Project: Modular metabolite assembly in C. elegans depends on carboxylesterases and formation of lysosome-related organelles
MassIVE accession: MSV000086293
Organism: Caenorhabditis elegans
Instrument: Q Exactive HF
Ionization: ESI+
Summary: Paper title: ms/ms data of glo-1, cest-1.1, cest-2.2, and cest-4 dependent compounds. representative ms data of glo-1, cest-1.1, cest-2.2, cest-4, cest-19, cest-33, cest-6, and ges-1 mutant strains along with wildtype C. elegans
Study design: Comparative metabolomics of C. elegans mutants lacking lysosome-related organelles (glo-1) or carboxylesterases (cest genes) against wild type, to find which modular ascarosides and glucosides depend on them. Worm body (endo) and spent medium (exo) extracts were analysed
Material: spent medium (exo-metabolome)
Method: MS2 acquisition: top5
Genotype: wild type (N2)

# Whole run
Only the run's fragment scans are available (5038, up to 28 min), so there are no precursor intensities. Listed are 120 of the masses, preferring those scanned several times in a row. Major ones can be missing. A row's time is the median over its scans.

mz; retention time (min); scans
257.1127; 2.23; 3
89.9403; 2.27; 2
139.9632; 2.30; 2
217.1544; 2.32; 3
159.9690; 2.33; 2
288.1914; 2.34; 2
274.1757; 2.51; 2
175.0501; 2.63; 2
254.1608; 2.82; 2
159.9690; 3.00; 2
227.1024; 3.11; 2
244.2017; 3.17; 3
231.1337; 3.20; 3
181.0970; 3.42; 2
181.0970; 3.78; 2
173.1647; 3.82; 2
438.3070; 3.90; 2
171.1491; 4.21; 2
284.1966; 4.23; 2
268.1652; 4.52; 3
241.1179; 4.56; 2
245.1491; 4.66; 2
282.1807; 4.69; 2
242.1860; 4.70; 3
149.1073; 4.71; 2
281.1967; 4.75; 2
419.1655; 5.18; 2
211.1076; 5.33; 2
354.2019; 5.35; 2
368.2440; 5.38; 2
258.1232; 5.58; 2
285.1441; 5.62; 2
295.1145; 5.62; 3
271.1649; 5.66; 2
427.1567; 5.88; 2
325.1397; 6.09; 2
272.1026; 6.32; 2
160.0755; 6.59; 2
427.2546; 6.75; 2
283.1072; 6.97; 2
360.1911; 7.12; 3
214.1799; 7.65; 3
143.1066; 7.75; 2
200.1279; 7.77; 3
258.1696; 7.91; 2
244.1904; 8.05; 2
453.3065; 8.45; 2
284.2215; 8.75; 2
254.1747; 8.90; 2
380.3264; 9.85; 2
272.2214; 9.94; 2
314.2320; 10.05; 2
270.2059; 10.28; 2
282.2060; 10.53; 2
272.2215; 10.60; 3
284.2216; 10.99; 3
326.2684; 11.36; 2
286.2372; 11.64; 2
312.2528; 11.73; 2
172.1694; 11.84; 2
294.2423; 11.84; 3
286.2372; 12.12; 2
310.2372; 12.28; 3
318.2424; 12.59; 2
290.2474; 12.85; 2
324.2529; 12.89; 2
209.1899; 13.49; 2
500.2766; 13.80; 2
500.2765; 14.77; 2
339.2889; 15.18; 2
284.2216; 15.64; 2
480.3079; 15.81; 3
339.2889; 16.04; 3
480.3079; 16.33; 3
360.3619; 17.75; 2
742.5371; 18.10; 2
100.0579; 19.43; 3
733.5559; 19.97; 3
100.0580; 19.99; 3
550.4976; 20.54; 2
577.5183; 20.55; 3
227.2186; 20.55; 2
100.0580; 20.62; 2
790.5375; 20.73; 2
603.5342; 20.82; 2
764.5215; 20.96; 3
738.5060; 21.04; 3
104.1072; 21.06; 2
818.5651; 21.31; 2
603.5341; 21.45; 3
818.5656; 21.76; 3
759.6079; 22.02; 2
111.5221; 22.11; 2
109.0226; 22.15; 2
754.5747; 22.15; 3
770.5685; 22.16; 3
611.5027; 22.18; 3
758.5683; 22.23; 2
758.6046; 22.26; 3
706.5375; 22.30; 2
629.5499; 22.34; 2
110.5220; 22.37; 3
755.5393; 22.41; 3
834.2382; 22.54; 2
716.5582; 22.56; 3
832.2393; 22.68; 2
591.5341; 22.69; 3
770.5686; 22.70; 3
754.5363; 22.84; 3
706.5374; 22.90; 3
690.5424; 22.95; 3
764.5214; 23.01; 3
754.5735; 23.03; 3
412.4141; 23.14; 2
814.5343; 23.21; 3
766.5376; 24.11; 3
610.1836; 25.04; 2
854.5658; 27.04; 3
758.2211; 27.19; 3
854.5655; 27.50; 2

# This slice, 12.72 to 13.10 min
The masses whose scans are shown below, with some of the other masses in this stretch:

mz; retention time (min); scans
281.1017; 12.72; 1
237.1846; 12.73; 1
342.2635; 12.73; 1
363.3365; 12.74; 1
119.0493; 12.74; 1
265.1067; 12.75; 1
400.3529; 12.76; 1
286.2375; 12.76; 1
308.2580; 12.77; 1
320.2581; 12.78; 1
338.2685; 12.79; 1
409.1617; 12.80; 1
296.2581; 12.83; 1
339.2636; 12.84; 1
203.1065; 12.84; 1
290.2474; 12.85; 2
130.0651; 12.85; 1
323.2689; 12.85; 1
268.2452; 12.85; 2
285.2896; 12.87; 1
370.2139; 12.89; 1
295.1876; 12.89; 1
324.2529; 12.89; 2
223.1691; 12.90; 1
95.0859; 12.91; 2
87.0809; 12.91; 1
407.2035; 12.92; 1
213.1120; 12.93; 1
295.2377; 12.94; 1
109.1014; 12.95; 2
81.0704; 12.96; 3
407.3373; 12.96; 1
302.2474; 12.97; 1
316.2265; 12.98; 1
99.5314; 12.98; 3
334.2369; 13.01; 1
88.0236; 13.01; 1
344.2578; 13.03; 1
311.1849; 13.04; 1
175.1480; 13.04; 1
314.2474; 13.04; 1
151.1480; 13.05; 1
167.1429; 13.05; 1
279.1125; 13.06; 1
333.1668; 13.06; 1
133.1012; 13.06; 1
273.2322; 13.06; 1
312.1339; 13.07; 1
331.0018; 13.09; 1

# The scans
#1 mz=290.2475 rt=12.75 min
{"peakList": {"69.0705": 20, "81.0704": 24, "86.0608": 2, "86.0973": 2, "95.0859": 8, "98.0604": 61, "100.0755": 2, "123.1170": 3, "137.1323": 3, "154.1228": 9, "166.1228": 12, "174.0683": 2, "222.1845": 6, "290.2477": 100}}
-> The ion is C19H32NO+. Class: Prenol lipids.
Peak formulas, by exact mass:
  290.2477: C19H32NO+ precursor
  166.1228: C10H16NO+
  154.1228: C9H16NO+
  137.1323: C10H17+
  123.1170: C9H15+
  98.0604: C5H8NO+
  95.0859: C7H11+
  81.0704: C6H9+
  69.0705: C5H9+
Structure candidates for C19H31NO [M+H]+, most likely first:
  CC(C)=CCCC(C)=CCCC(C)=CCN1CCCC1=O (0.18)
  something else (0.82)

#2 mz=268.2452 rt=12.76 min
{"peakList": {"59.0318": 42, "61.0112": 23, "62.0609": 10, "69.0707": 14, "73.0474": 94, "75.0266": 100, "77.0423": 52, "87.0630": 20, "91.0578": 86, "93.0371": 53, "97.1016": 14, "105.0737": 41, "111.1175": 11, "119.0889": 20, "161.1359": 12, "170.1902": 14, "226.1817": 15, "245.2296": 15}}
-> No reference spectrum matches. Formula: undetermined.

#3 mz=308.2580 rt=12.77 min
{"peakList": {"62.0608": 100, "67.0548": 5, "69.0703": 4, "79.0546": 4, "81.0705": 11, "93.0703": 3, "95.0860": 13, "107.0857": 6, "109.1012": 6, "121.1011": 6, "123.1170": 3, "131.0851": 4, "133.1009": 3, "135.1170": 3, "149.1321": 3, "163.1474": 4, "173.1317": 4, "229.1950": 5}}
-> [M+H]+ of NAE 17:3, C19H33NO2 (rule-based lipid annotation).
Peak formulas, by exact mass:
  229.1950: C17H25+
  121.1011: C9H13+
  109.1012: C8H13+
  107.0857: C8H11+
  95.0860: C7H11+
  81.0705: C6H9+
  67.0548: C5H7+
  62.0608: C2H8NO+

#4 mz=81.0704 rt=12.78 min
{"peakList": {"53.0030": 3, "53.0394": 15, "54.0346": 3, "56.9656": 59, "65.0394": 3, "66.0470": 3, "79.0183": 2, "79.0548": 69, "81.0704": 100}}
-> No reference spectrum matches. Formula: undetermined. Mass differences fit C2H4 to 53.0394. Fragments with one fitting formula: 79.0548 C6H7+.

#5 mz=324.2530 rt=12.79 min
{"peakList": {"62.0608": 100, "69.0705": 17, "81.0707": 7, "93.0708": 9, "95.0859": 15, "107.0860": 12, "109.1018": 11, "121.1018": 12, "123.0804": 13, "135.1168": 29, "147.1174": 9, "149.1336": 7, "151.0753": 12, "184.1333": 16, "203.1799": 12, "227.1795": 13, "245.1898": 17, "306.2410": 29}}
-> The ion is C19H34NO3+.
Peak formulas, by exact mass:
  245.1898: C17H25O+
  227.1795: C17H23+
  203.1799: C15H23+
  184.1333: C10H18NO2+
  151.0753: C9H11O2+
  149.1336: C11H17+
  147.1174: C11H15+
  135.1168: C10H15+
  123.0804: C8H11O+
  121.1018: C9H13+
  109.1018: C8H13+
  107.0860: C8H11+
  95.0859: C7H11+
  93.0708: C7H9+
  81.0707: C6H9+
  69.0705: C5H9+
  62.0608: C2H8NO+

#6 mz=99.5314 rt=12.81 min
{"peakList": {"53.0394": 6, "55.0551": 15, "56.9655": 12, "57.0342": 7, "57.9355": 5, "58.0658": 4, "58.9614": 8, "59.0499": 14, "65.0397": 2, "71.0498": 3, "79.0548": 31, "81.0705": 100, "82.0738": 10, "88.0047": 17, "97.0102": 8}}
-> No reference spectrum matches. Formula: undetermined.

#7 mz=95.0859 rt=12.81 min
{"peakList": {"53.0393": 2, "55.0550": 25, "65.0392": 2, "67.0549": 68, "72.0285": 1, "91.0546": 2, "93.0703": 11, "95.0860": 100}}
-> The ion is C7H11+.
Peak formulas, by exact mass:
  95.0860: C7H11+ precursor
  67.0549: C5H7+ (C2H4 lost)
  55.0550: C4H7+ (C3H4 lost)
Structure candidates for C7H12O [M+H-H2O]+, most likely first:
  2E,4Z-Heptadien-1-ol, CCC=CC=CCO (0.13)
  something else (0.87)

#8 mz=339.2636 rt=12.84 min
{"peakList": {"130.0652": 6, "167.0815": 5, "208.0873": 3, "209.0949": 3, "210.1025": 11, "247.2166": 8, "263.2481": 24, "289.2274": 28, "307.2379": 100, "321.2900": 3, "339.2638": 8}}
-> Ion formula probably C19H35N2O3+.
Peak formulas, by exact mass:
  339.2638: C19H35N2O3+ precursor
  307.2379: C18H31N2O2+ (CH4O lost)
  289.2274: C18H29N2O+
  263.2481: C17H31N2+ (C2H4O3 lost)
  167.0815: C8H11N2O2+
  130.0652: C9H8N+

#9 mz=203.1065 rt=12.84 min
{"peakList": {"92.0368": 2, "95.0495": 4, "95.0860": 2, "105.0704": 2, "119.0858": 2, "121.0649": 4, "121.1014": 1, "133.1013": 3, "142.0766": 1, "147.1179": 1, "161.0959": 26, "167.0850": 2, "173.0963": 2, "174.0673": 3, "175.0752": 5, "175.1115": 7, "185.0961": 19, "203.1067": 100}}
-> The ion is C13H15O2+.
Peak formulas, by exact mass:
  203.1067: C13H15O2+ precursor
  185.0961: C13H13O+ (H2O lost)
  175.1115: C12H15O+ (CO lost)
  175.0752: C11H11O2+ (C2H4 lost)
  174.0673: C11H10O2+•
  173.0963: C12H13O+ (CH2O lost)
  161.0959: C11H13O+ (C2H2O lost)
  147.1179: C11H15+ (C2O2 lost)
  133.1013: C10H13+ (C3H2O2 lost)
  121.1014: C9H13+ (C4H2O2 lost)
  121.0649: C8H9O+ (C5H6O lost)
  119.0858: C9H11+ (C4H4O2 lost)
  105.0704: C8H9+ (C5H6O2 lost)
  95.0860: C7H11+
  95.0495: C6H7O+

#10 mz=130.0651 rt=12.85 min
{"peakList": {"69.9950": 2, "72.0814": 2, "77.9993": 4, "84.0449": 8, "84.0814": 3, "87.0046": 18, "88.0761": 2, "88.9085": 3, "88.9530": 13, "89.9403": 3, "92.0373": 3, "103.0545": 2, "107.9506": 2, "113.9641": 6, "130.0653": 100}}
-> Ion formula probably C9H8N+. Possibly formed in the source.

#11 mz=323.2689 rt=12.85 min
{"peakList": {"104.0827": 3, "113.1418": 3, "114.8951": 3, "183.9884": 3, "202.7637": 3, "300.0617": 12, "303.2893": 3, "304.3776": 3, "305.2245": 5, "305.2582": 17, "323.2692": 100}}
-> Ion formula probably C19H35N2O2+.

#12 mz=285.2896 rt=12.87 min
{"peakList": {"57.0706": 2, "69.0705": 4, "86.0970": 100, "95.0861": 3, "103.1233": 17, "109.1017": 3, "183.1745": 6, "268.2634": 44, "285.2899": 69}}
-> Likely formula C17H36N2O ([M+H]+, ion C17H37N2O+). Class: Fatty Acyls.
Peak formulas, by exact mass:
  285.2899: C17H37N2O+ precursor
  268.2634: C17H34NO+ (NH3 lost)
  183.1745: C12H23O+
  103.1233: C5H15N2+
  86.0970: C5H12N+
Structure candidates for C17H36N2O [M+H]+, most likely first:
  N-(5-aminopentyl)dodecanamide, CCCCCCCCCCCC(=O)NCCCCCN (in silico) (0.09)
  7-amino-N-decylheptanamide, CCCCCCCCCCNC(=O)CCCCCCN (0.05)
  N-(6-aminohexyl)undecanamide, CCCCCCCCCCC(=O)NCCCCCCN (0.03)
  something else (0.83)

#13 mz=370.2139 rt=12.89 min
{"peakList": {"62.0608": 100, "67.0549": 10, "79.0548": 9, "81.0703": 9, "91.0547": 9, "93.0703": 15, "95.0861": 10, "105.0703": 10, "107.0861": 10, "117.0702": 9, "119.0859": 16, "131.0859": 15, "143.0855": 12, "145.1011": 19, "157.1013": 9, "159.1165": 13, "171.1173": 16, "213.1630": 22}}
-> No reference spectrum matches. Formula: undetermined. Fragments with one fitting formula: 171.1173 C13H15+, 157.1013 C12H13+, 143.0855 C11H11+, 131.0859 C10H11+, 119.0859 C9H11+, 117.0702 C9H9+, 107.0861 C8H11+, 105.0703 C8H9+, 95.0861 C7H11+, 93.0703 C7H9+, 91.0547 C7H7+, 81.0703 C6H9+, 79.0548 C6H7+, 67.0549 C5H7+, 62.0608 C2H8NO+.

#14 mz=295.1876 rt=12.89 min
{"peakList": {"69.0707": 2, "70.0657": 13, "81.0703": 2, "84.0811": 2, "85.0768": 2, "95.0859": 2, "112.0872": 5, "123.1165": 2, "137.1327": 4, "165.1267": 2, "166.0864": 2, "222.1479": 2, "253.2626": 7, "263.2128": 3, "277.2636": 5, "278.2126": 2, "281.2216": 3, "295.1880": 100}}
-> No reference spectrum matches. Formula: undetermined. Fragments with one fitting formula: 137.1327 C10H17+, 112.0872 C5H10N3+, 95.0859 C7H11+, 85.0768 C4H9N2+, 84.0811 C5H10N+, 81.0703 C6H9+, 70.0657 C4H8N+.

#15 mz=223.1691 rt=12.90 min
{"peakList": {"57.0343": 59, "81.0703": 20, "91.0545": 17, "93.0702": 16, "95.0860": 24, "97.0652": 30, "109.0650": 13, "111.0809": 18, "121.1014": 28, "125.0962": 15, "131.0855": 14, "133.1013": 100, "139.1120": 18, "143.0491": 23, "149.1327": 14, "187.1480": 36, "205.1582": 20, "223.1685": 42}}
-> Likely formula C14H22O2 ([M+H]+, ion C14H23O2+).
Peak formulas, by exact mass:
  223.1685: C14H23O2+ precursor
  187.1480: C14H19+ (2 H2O lost)
  149.1327: C11H17+ (C3H6O2 lost)
  139.1120: C9H15O+ (C5H8O lost)
  133.1013: C10H13+ (C4H10O2 lost)
  125.0962: C8H13O+ (C6H10O lost)
  121.1014: C9H13+
  111.0809: C7H11O+
  109.0650: C7H9O+
  97.0652: C6H9O+
  95.0860: C7H11+
  93.0702: C7H9+
  91.0545: C7H7+
  81.0703: C6H9+
  57.0343: C3H5O+

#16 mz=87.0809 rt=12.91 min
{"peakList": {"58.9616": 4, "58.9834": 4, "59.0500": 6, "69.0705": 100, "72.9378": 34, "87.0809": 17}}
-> The ion is C5H11O+.
Peak formulas, by exact mass:
  87.0809: C5H11O+ precursor
  69.0705: C5H9+ (H2O lost)
  59.0500: C3H7O+ (C2H4 lost)
Structure candidates for C5H10O [M+H]+, most likely first:
  Cyclopentanol, OC1CCCC1 (0.18)
  2-methyl-3-buten-2-ol, C=CC(C)(C)O (0.05)
  2-Methyltetrahydrofuran, CC1CCCO1 (0.05)
  3-Methyl-3-buten-2-ol, (R)-, C=C(C)C(C)O (0.03)
  something else (0.69)

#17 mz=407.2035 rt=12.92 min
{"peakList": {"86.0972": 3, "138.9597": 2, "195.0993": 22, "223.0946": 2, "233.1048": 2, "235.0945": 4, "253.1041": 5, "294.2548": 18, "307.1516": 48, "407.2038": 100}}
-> Ion formula probably C20H32NaO7+.
Peak formulas, by exact mass:
  407.2038: C20H32NaO7+ precursor
  307.1516: C15H24NaO5+
  235.0945: C11H16NaO4+
  195.0993: C9H16NaO3+
Structure candidates for C20H32O7 [M+Na]+, most likely first:
  mbas#3, CC=C(C)C(=O)OC1CC(O)C(OC(C)CCCCC=CC(=O)O)OC1C (0.12)
  something else (0.88)

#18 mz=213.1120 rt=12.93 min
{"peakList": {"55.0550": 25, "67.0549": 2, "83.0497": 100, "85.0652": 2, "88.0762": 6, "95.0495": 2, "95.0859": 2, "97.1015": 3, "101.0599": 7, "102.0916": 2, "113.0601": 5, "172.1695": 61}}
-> The ion is C11H17O4+.
Peak formulas, by exact mass:
  113.0601: C6H9O2+
  101.0599: C5H9O2+
  83.0497: C5H7O+
  55.0550: C4H7+
Structure candidates for C11H16O4 [M+H]+, most likely first:
  CC=C(C)C(=O)OC1C(=O)OCC1(C)C (in silico) (0.12)
  [(3R)-4,4-dimethyl-2-oxooxolan-3-yl] (E)-pent-2-enoate, CCC=CC(=O)OC1C(=O)OCC1(C)C (0.05)
  something else (0.83)

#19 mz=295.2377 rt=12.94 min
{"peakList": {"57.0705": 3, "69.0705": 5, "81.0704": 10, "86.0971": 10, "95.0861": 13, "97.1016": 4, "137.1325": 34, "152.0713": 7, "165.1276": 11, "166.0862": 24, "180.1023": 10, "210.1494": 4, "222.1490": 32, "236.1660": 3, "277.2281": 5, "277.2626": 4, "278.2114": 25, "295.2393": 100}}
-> The ion is C17H31N2O2+.
Peak formulas, by exact mass:
  295.2393: C17H31N2O2+ precursor
  278.2114: C17H28NO2+ (NH3 lost)
  277.2281: C17H29N2O+ (H2O lost)
  236.1660: C14H22NO2+ (C3H9N lost)
  222.1490: C13H20NO2+ (C4H11N lost)
  210.1494: C12H20NO2+ (C5H11N lost)
  180.1023: C10H14NO2+
  166.0862: C9H12NO2+
  165.1276: C11H17O+
  152.0713: C8H10NO2+
  137.1325: C10H17+
  97.1016: C7H13+
  95.0861: C7H11+
  86.0971: C5H12N+
  81.0704: C6H9+
  69.0705: C5H9+
  57.0705: C4H9+

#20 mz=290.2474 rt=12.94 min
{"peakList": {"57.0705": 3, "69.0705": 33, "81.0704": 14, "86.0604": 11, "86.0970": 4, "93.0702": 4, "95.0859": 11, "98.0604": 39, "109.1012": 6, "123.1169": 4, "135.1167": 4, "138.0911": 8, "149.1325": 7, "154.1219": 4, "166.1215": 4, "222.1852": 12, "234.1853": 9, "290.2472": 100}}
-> Elutes with scan 3, and together they fit one molecule, C19H33NO2, as [M+H]+ there and [M+H-H2O]+ here. The ion is then C19H32NO+.
Peak formulas, by exact mass:
  290.2472: C19H32NO+ precursor
  234.1853: C15H24NO+ (C4H8 lost)
  222.1852: C14H24NO+ (C5H8 lost)
  149.1325: C11H17+
  138.0911: C8H12NO+
  135.1167: C10H15+
  123.1169: C9H15+
  109.1012: C8H13+
  98.0604: C5H8NO+
  95.0859: C7H11+
  93.0702: C7H9+
  86.0970: C5H12N+
  86.0604: C4H8NO+
  81.0704: C6H9+
  69.0705: C5H9+
  57.0705: C4H9+
Structure candidates for C19H31NO [M+H]+, most likely first:
  CC(C)=CCCC(C)=CCCC(C)=CCN1CCCC1=O (0.17)
  something else (0.83)

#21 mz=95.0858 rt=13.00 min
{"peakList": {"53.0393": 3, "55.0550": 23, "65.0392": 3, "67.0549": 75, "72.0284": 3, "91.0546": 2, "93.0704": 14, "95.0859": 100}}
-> The ion is C7H11+.
Peak formulas, by exact mass:
  95.0859: C7H11+ precursor
  67.0549: C5H7+ (C2H4 lost)
  55.0550: C4H7+ (C3H4 lost)
  53.0393: C4H5+ (C3H6 lost)

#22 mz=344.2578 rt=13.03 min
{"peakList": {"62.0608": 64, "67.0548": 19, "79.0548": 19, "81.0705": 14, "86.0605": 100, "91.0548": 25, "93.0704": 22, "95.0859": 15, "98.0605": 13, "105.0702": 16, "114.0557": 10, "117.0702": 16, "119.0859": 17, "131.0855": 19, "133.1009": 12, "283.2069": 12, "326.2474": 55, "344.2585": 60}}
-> Lipid: NAE 20:6 (C22H33NO2, [M+H]+). Double-bond position and branching are not determined.
Peak formulas, by exact mass:
  344.2585: C22H34NO2+ precursor
  283.2069: C20H27O+ (C2H7NO lost)
  133.1009: C10H13+
  131.0855: C10H11+
  119.0859: C9H11+
  117.0702: C9H9+
  114.0557: C5H8NO2+
  105.0702: C8H9+
  98.0605: C5H8NO+
  95.0859: C7H11+
  93.0704: C7H9+
  91.0548: C7H7+
  86.0605: C4H8NO+
  81.0705: C6H9+
  79.0548: C6H7+
  67.0548: C5H7+
  62.0608: C2H8NO+

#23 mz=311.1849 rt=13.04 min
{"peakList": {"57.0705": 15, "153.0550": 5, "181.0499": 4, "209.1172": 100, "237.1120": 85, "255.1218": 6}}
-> Likely formula C17H26O5 ([M+H]+, ion C17H27O5+).
Peak formulas, by exact mass:
  237.1120: C13H17O4+ (C4H10O lost)
  209.1172: C12H17O3+
  181.0499: C9H9O4+
  153.0550: C8H9O3+
  57.0705: C4H9+

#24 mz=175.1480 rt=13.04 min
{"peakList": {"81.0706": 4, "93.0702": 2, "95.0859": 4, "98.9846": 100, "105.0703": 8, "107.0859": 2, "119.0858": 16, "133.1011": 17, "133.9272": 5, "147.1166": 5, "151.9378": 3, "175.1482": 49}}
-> The ion is C13H19+. Some main peaks are unassigned, so the spectrum may be mixed.

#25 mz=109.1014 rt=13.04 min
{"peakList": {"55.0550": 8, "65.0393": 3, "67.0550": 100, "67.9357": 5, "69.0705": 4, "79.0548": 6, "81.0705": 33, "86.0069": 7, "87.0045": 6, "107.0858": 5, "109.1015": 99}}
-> The ion is C8H13+.
Peak formulas, by exact mass:
  109.1015: C8H13+ precursor
  81.0705: C6H9+ (C2H4 lost)
  79.0548: C6H7+ (C2H6 lost)
  69.0705: C5H9+ (C3H4 lost)
  67.0550: C5H7+ (C3H6 lost)
  55.0550: C4H7+ (C4H6 lost)

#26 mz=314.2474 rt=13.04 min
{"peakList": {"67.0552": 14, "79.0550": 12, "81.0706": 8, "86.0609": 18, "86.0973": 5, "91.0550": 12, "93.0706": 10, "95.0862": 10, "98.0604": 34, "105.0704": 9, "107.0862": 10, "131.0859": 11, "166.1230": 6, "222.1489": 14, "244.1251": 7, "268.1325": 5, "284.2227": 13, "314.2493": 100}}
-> Ion formula probably C21H32NO+.
Peak formulas, by exact mass:
  314.2493: C21H32NO+ precursor
  166.1230: C10H16NO+
  131.0859: C10H11+
  107.0862: C8H11+
  105.0704: C8H9+
  98.0604: C5H8NO+
  95.0862: C7H11+
  93.0706: C7H9+
  91.0550: C7H7+
  86.0973: C5H12N+
  86.0609: C4H8NO+
  81.0706: C6H9+
  79.0550: C6H7+
  67.0552: C5H7+
Structure candidates for C21H31NO [M+H]+, most likely first:
  CC12CCC3C(CC=C4CC(O)CCC43C)C1=CCC2C1CN1 (0.24)
  CC12CCC3C(CCC4CC(O)CCC43C)C1CC(=CC#N)C2 (0.14)
  [C-]#[N+]C=C1CCC2C3CCC4CC(O)CCC4(C)C3CCC12C (0.09)
  CC12CCC3C(CCC4CC(=O)CCC43C)C1CCC2CC#N (0.06)
  something else (0.47)

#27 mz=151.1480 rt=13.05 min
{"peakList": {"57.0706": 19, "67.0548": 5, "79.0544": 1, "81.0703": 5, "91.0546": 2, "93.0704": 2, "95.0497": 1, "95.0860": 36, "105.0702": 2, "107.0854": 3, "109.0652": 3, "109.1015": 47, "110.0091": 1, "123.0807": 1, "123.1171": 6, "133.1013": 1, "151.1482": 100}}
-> The ion is C11H19+.
Peak formulas, by exact mass:
  151.1482: C11H19+ precursor
  123.1171: C9H15+ (C2H4 lost)
  109.1015: C8H13+ (C3H6 lost)
  107.0854: C8H11+ (C3H8 lost)
  95.0860: C7H11+ (C4H8 lost)
  93.0704: C7H9+ (C4H10 lost)
  81.0703: C6H9+ (C5H10 lost)
  67.0548: C5H7+ (C6H12 lost)
  57.0706: C4H9+ (C7H10 lost)

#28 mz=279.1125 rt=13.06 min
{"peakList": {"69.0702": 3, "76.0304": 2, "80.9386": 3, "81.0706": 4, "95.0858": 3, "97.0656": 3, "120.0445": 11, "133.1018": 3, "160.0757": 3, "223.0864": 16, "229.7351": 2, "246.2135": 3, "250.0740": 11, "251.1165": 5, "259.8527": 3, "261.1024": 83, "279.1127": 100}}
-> Likely formula C17H14N2O2 ([M+H]+, ion C17H15N2O2+).
Peak formulas, by exact mass:
  279.1127: C17H15N2O2+ precursor
  261.1024: C17H13N2O+ (H2O lost)
  250.0740: C15H10N2O2+•
  223.0864: C14H11N2O+ (C3H4O lost)
  160.0757: C10H10NO+
  120.0445: C7H6NO+
  81.0706: C6H9+
Structure candidates for C17H14N2O2 [M+H]+, most likely first:
  CCC1(O)c2ccccc2-n2c1nc1ccccc1c2=O (in silico) (0.12)
  something else (0.88)

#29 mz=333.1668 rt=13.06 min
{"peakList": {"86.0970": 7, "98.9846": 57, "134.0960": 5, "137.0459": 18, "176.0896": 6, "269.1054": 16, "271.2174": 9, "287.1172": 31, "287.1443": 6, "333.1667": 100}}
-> Elutes with scan 23, and together they fit one molecule, C17H26O5, as [M+H]+ there and [M+Na]+ here. Without that clue: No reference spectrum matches. Formula: undetermined. Fragments with one fitting formula: 137.0459 C5H5N4O+, 86.0970 C5H12N+.

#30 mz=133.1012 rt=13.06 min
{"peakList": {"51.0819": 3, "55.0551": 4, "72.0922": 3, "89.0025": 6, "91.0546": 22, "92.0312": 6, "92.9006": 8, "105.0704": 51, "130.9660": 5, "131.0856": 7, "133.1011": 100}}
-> The ion is C10H13+.
Peak formulas, by exact mass:
  133.1011: C10H13+ precursor
  105.0704: C8H9+ (C2H4 lost)
  91.0546: C7H7+ (C3H6 lost)
  55.0551: C4H7+ (C6H6 lost)

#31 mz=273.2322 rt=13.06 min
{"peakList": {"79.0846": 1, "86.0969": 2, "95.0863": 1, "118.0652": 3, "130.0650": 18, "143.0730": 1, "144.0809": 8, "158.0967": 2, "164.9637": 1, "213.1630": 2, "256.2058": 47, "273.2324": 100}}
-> Likely 10-(1H-indol-3-yl)decan-1-amine, NCCCCCCCCCCc1c[nH]c2ccccc12 or a close isomer (C18H28N2, [M+H]+). Class: Indoles and derivatives.
Peak formulas, by exact mass:
  273.2324: C18H29N2+ precursor
  256.2058: C18H26N+ (NH3 lost)
  158.0967: C11H12N+
  144.0809: C10H10N+
  130.0650: C9H8N+
  118.0652: C8H8N+

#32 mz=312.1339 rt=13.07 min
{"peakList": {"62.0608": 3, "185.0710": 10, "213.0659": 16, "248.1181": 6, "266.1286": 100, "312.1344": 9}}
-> Likely formula C17H17N3O3 ([M+H]+, ion C17H18N3O3+).
Peak formulas, by exact mass:
  312.1344: C17H18N3O3+ precursor
  266.1286: C16H16N3O+ (CH2O2 lost)
  248.1181: C16H14N3+ (CH2O2 + H2O lost)
  213.0659: C12H9N2O2+ (C5H9NO lost)
  185.0710: C11H9N2O+
Structure candidates for C17H17N3O3 [M+H]+, most likely first:
  CC(C)C(NC(=O)c1cc2c(cn1)[nH]c1ccccc12)C(=O)O (0.31)
  CC(C)C(NC(=O)c1nccc2c1[nH]c1ccccc12)C(=O)O (in silico) (0.09)
  something else (0.60)

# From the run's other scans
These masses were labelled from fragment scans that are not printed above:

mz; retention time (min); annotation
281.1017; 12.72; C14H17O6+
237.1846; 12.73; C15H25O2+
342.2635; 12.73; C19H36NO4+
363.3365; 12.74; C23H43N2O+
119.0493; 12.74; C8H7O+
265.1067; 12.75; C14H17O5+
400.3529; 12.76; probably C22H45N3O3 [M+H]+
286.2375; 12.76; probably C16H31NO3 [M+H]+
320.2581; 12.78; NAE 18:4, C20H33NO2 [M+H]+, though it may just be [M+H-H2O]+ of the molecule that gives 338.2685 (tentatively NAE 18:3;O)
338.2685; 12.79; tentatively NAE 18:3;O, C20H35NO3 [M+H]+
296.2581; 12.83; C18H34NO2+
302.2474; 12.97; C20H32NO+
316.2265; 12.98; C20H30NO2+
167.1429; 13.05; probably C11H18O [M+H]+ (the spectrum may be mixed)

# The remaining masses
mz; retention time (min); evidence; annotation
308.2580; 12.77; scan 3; NAE 17:3, C19H33NO2 [M+H]+
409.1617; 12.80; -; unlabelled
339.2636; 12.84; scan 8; tentatively C19H35N2O3+
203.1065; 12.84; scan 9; C13H15O2+
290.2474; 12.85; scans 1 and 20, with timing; probably [M+H-H2O]+ of the molecule that gives 308.2580 (NAE 17:3)
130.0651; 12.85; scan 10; tentatively C9H8N+
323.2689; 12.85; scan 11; tentatively C19H35N2O2+
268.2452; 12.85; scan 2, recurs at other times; unlabelled (perhaps background, or a peak's tail)
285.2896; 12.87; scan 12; probably C17H36N2O [M+H]+
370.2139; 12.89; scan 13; unlabelled
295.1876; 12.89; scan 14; unlabelled
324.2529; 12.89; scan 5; C19H34NO3+
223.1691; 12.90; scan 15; probably C14H22O2 [M+H]+
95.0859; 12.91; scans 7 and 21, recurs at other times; C7H11+ (perhaps background, or a peak's tail)
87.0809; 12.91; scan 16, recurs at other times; C5H11O+ (perhaps background, or a peak's tail)
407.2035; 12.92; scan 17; tentatively C20H32NaO7+
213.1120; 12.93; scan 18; C11H17O4+
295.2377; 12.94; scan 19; C17H31N2O2+
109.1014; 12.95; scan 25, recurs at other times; C8H13+ (perhaps background, or a peak's tail)
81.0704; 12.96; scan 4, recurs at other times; unlabelled (perhaps background, or a peak's tail)
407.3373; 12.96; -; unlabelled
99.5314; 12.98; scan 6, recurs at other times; unlabelled (perhaps background, or a peak's tail)
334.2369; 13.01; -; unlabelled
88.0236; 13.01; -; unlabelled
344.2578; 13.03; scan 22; NAE 20:6, C22H33NO2 [M+H]+
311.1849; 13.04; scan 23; probably C17H26O5 [M+H]+
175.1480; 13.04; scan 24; probably C13H19+ (the spectrum may be mixed)
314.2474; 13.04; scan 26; tentatively C21H32NO+
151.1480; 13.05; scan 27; C11H19+
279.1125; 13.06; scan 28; probably C17H14N2O2 [M+H]+
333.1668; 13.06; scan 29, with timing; probably [M+Na]+ of the molecule that gives 311.1849 (C17H26O5)
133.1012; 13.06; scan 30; C10H13+
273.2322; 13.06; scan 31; likely 10-(1H-indol-3-yl)decan-1-amine or an isomer, C18H28N2 [M+H]+
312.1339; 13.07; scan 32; probably C17H17N3O3 [M+H]+
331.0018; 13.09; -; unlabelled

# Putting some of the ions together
- At 12.77 min, 2 masses probably come from one molecule, NAE 17:3 (C19H33NO2): 308.2580 [M+H]+ and 290.2474 [M+H-H2O]+.
- At 13.04 min, 2 masses probably come from one molecule, C17H26O5: 311.1849 [M+H]+ and 333.1668 [M+Na]+.